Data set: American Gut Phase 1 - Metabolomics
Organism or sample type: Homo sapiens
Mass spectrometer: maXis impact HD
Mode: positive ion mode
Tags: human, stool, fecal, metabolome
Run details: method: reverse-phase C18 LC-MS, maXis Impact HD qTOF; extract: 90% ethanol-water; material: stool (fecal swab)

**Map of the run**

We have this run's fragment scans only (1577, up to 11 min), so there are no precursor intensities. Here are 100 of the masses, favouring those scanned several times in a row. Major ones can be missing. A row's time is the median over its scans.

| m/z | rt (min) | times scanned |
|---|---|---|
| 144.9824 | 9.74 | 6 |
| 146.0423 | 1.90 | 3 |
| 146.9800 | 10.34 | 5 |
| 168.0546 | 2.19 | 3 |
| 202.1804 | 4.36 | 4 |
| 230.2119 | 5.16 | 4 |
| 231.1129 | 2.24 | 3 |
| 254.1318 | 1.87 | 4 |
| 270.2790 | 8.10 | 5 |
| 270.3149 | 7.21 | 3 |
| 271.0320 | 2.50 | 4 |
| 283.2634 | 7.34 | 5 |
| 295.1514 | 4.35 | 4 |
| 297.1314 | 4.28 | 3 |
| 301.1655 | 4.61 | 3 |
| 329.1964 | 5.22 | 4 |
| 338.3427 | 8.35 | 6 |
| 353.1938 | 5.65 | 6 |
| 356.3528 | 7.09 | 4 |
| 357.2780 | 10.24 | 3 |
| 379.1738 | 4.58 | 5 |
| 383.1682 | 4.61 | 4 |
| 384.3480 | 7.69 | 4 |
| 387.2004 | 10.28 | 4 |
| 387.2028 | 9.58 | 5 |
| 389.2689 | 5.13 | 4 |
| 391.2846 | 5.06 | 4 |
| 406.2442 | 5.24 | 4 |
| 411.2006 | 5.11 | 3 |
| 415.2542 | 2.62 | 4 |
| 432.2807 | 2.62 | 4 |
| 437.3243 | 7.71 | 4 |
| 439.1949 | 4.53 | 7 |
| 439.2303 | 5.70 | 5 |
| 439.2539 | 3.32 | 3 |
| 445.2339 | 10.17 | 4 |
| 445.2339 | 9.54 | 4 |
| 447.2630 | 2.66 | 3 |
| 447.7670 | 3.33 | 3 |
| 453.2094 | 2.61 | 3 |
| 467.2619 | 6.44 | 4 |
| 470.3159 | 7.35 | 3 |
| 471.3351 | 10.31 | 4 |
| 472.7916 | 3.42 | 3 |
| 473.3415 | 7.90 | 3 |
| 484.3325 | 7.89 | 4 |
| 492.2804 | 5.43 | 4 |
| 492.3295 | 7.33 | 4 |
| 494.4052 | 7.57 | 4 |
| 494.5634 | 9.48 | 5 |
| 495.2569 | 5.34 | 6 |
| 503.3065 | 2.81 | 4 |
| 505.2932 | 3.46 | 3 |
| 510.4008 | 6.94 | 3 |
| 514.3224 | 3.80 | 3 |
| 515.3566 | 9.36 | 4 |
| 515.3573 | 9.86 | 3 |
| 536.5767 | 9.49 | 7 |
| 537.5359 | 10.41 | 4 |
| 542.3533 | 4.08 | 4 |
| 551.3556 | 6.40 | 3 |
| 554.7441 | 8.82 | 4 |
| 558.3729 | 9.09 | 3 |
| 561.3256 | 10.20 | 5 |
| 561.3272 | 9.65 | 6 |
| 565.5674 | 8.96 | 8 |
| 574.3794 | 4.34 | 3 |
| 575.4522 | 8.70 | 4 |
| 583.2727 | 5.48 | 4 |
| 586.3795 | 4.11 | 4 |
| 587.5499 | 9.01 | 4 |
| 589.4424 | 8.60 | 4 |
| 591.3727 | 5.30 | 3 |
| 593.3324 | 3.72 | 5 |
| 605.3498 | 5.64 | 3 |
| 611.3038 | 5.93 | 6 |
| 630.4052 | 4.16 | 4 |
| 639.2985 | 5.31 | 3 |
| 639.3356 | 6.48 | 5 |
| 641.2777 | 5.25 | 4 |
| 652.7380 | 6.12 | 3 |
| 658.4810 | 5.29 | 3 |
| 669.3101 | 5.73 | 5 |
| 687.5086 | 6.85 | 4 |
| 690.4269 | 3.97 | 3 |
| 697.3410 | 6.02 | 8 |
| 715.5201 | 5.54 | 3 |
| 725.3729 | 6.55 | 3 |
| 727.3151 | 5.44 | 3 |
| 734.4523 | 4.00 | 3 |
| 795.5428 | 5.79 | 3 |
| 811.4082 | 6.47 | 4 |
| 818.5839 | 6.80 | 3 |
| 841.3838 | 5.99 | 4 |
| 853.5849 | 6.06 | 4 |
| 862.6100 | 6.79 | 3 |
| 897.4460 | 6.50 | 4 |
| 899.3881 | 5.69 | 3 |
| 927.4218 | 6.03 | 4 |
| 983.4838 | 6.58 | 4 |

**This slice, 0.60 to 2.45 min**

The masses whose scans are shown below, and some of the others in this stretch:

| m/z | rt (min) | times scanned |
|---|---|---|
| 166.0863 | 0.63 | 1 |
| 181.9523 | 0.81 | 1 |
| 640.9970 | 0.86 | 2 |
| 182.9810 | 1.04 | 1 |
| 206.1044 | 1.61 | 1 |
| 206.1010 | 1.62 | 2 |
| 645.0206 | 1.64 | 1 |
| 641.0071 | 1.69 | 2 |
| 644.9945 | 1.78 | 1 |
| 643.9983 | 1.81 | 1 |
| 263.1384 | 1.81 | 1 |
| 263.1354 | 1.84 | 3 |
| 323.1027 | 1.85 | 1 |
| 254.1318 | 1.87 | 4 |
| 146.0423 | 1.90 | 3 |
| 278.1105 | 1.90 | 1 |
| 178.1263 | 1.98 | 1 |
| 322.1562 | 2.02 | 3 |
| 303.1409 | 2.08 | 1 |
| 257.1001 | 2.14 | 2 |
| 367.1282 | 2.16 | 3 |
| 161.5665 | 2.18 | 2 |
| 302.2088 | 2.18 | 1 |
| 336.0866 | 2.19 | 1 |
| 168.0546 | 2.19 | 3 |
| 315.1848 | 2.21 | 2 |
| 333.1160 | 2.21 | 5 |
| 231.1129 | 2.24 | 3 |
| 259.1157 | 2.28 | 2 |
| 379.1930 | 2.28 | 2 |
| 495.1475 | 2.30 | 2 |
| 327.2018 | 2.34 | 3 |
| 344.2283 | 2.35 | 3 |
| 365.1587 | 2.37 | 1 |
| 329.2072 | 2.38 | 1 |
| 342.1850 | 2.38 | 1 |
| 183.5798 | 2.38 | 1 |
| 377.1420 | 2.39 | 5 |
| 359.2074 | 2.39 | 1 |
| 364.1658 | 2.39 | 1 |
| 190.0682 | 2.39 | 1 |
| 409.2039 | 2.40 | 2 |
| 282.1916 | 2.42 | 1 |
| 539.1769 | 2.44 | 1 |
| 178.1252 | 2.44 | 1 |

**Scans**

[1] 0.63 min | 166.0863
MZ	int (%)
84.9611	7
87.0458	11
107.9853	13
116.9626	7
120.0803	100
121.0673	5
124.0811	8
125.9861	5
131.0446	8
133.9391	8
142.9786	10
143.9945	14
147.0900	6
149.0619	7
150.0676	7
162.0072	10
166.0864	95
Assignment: Likely formula C9H11NO2 ([M+H]+, ion C9H12NO2+).
Chance of each structure: Phenylalanine, NC(Cc1ccccc1)C(=O)O as [M+H]+: 0.25 | Cinnamic acid, O=C(O)C=Cc1ccccc1 as [M+NH4]+: 0.04 | something else: 0.71
Peak formulas, by exact mass: 166.0864 C9H12NO2+ precursor | 120.0803 C8H10N+ loss of CH2O2

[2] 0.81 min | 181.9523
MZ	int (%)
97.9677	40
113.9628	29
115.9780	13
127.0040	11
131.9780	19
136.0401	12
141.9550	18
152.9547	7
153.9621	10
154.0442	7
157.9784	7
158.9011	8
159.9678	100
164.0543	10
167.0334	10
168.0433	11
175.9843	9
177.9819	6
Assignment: Likely inorganic or metal-containing ion.

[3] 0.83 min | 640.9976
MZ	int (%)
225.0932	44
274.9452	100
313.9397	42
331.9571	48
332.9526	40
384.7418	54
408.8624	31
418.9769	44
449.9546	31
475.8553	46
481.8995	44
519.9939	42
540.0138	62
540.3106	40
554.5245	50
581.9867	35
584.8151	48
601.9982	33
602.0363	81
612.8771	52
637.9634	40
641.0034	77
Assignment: Likely inorganic or metal-containing ion.

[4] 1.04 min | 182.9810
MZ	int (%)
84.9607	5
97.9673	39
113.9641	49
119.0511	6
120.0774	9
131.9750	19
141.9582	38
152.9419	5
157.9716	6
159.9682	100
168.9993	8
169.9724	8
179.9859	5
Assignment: Likely inorganic or metal-containing ion.

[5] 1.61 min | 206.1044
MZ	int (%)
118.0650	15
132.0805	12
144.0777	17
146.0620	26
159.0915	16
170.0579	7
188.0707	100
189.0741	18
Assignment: By mass alone: 159.0915 C10H11N2+, 132.0805 C9H10N+. Possible markers: 159.0915 (tryptophan immonium).

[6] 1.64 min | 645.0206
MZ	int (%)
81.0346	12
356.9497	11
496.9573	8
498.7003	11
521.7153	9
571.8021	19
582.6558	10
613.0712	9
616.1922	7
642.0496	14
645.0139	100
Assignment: Likely inorganic or metal-containing ion.

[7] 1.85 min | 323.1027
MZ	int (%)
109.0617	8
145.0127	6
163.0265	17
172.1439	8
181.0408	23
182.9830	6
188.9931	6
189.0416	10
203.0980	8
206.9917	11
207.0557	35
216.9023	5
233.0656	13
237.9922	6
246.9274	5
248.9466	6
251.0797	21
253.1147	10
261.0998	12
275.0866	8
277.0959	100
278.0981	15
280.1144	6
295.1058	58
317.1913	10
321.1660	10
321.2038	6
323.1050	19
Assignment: Tentative composition C18H15N2O4+. This scan alone may not settle the call.
Peak formulas, by exact mass: 323.1050 C18H15N2O4+ precursor | 295.1058 C17H15N2O3+ loss of CO | 277.0959 C17H13N2O2+ loss of CH2O2 | 251.0797 C15H11N2O2+ loss of C3H4O2 | 207.0557 C13H7N2O+ | 163.0265 C8H5NO3+•

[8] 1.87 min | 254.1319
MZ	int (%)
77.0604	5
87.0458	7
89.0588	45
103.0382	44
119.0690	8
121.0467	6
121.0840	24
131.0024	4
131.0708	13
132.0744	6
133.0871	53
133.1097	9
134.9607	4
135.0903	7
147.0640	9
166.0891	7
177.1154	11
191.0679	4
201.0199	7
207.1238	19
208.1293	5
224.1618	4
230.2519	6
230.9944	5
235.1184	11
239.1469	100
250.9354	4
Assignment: By mass alone: 103.0382 C4H7O3+, 89.0588 C4H9O2+. Possible markers: 89.0588 (polyethylene glycol unit).

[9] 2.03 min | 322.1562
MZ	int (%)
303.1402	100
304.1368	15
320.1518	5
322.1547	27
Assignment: Tentative composition C19H20N3O2+. This scan alone may not settle the call.

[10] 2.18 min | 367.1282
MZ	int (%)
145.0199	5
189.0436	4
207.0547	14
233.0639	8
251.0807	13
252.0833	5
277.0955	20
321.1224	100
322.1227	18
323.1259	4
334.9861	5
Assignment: Tentative composition C20H19N2O5+. This scan alone may not settle the call.
Peak formulas, by exact mass: 321.1224 C19H17N2O3+ loss of CH2O2 | 277.0955 C17H13N2O2+ loss of C3H6O3 | 251.0807 C15H11N2O2+ | 207.0547 C13H7N2O+

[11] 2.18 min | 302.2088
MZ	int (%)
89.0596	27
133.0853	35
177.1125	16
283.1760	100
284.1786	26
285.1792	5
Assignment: Tentative composition C14H28N3O4+. This scan alone may not settle the call. Much of the strong signal is not assigned to this ion.

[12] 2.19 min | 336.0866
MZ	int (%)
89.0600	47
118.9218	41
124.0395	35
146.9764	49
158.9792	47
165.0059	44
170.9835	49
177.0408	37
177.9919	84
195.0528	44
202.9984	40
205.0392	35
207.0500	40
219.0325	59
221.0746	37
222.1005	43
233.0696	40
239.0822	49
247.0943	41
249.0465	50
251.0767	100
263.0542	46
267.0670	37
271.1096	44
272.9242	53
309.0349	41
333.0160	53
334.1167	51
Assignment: By mass alone: 124.0395 C6H6NO2+, 89.0600 C4H9O2+. Possible markers: 89.0600 (polyethylene glycol unit).

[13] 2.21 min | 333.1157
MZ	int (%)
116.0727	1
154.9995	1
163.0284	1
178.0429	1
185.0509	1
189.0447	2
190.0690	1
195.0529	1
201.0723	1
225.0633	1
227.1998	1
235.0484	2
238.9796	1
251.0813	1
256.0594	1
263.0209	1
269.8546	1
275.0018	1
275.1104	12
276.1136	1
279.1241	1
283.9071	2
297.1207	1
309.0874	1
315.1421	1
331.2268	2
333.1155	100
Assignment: Tentative composition C12H22NaO9+. This scan alone may not settle the call.
Peak formulas, by exact mass: 333.1155 C12H22NaO9+ precursor | 201.0723 C7H14NaO5+

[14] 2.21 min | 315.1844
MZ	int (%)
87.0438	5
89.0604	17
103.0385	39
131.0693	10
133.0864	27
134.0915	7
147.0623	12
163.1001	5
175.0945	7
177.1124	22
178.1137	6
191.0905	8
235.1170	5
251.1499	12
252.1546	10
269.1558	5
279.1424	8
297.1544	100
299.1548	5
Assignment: Probably not a sample metabolite as such: magnesium adduct ion, MgC15H31O3S+.

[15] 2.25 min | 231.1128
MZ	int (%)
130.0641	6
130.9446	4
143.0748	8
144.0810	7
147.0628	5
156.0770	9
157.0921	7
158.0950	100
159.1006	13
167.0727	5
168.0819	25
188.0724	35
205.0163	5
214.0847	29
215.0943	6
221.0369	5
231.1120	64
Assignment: The ion is C13H15N2O2+. This scan alone may not settle the call.

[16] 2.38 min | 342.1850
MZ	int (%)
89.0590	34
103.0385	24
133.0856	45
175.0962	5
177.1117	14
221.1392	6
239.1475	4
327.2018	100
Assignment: Probably not a sample metabolite as such: magnesium adduct ion, MgC18H28N3S+.

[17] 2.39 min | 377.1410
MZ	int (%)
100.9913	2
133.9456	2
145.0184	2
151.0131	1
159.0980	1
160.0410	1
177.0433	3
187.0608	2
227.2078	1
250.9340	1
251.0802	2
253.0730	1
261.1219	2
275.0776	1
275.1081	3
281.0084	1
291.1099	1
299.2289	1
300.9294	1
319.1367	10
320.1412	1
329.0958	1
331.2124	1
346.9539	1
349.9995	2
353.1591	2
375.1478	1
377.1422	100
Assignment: Tentative composition C14H26NaO10+. This scan alone may not settle the call.

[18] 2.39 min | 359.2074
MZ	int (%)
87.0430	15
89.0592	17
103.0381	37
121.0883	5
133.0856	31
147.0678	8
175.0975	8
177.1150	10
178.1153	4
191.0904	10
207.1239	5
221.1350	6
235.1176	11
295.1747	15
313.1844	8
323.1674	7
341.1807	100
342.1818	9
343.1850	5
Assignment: Probably not a sample metabolite as such: magnesium adduct ion, MgC17H35O4S+.

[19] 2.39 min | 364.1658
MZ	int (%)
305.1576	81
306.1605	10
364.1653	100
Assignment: Tentative composition C21H22N3O3+. This scan alone may not settle the call.

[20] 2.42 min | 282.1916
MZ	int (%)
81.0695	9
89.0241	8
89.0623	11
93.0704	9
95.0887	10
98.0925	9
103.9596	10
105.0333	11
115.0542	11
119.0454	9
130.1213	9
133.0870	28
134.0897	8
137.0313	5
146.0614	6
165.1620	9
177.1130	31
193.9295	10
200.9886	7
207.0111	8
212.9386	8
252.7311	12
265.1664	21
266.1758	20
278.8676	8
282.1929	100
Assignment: By mass alone: 81.0695 C6H9+.

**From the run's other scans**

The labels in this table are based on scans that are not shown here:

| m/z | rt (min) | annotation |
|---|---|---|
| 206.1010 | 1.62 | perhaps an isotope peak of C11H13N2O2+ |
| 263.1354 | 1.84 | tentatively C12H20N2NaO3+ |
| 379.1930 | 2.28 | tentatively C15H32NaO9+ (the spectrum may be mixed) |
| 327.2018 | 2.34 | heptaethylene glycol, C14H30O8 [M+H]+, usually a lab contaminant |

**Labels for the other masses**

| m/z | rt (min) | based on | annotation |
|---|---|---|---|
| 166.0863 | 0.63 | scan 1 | probably C9H11NO2 [M+H]+ |
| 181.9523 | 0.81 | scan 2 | probably an inorganic or metal-containing ion |
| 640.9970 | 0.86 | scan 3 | probably an inorganic or metal-containing ion |
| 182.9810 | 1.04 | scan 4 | probably an inorganic or metal-containing ion |
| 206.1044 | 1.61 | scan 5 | unknown |
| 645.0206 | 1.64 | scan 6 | probably an inorganic or metal-containing ion |
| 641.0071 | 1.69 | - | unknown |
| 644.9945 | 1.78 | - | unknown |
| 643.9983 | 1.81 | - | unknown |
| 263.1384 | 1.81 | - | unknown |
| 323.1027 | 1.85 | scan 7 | tentatively C18H15N2O4+ |
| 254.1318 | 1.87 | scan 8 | unknown |
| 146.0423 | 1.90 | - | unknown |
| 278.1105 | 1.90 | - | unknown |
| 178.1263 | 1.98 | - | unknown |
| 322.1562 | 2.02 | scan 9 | tentatively C19H20N3O2+ |
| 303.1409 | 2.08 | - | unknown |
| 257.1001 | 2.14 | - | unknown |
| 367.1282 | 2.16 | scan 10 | tentatively C20H19N2O5+ |
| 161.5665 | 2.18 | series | probably an ethoxylated polymer, in a series with steps of C2H4O |
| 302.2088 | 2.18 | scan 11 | tentatively C14H28N3O4+ (the spectrum may be mixed) |
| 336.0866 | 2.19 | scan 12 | unknown |
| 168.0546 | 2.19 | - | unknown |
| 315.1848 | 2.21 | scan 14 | probably a magnesium adduct ion |
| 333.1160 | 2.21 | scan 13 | tentatively C12H22NaO9+ |
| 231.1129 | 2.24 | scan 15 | probably C13H15N2O2+ |
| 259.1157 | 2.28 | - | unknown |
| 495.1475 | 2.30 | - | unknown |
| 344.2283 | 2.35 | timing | probably [M+NH4]+ of the molecule that gives 327.2018 (heptaethylene glycol), usually a lab contaminant |
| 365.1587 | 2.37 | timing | probably [M+K]+ of the molecule that gives 327.2018 (heptaethylene glycol), usually a lab contaminant |
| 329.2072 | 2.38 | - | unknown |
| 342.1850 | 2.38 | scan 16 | probably a magnesium adduct ion, in a PEG-type series, so probably a contaminant |
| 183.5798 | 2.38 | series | probably an ethoxylated polymer, in a series with steps of C2H4O |
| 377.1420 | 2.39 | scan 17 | tentatively C14H26NaO10+ |
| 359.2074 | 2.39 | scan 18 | probably a magnesium adduct ion |
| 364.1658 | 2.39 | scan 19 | tentatively C21H22N3O3+ |
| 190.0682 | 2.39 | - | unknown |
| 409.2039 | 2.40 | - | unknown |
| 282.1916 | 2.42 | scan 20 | unknown |
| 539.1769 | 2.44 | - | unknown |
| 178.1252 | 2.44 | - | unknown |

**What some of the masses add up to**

- At 2.34 min, 3 masses probably come from one molecule, heptaethylene glycol (C14H30O8), usually a lab contaminant: 327.2018 [M+H]+, 344.2283 [M+NH4]+ and 365.1587 [M+K]+.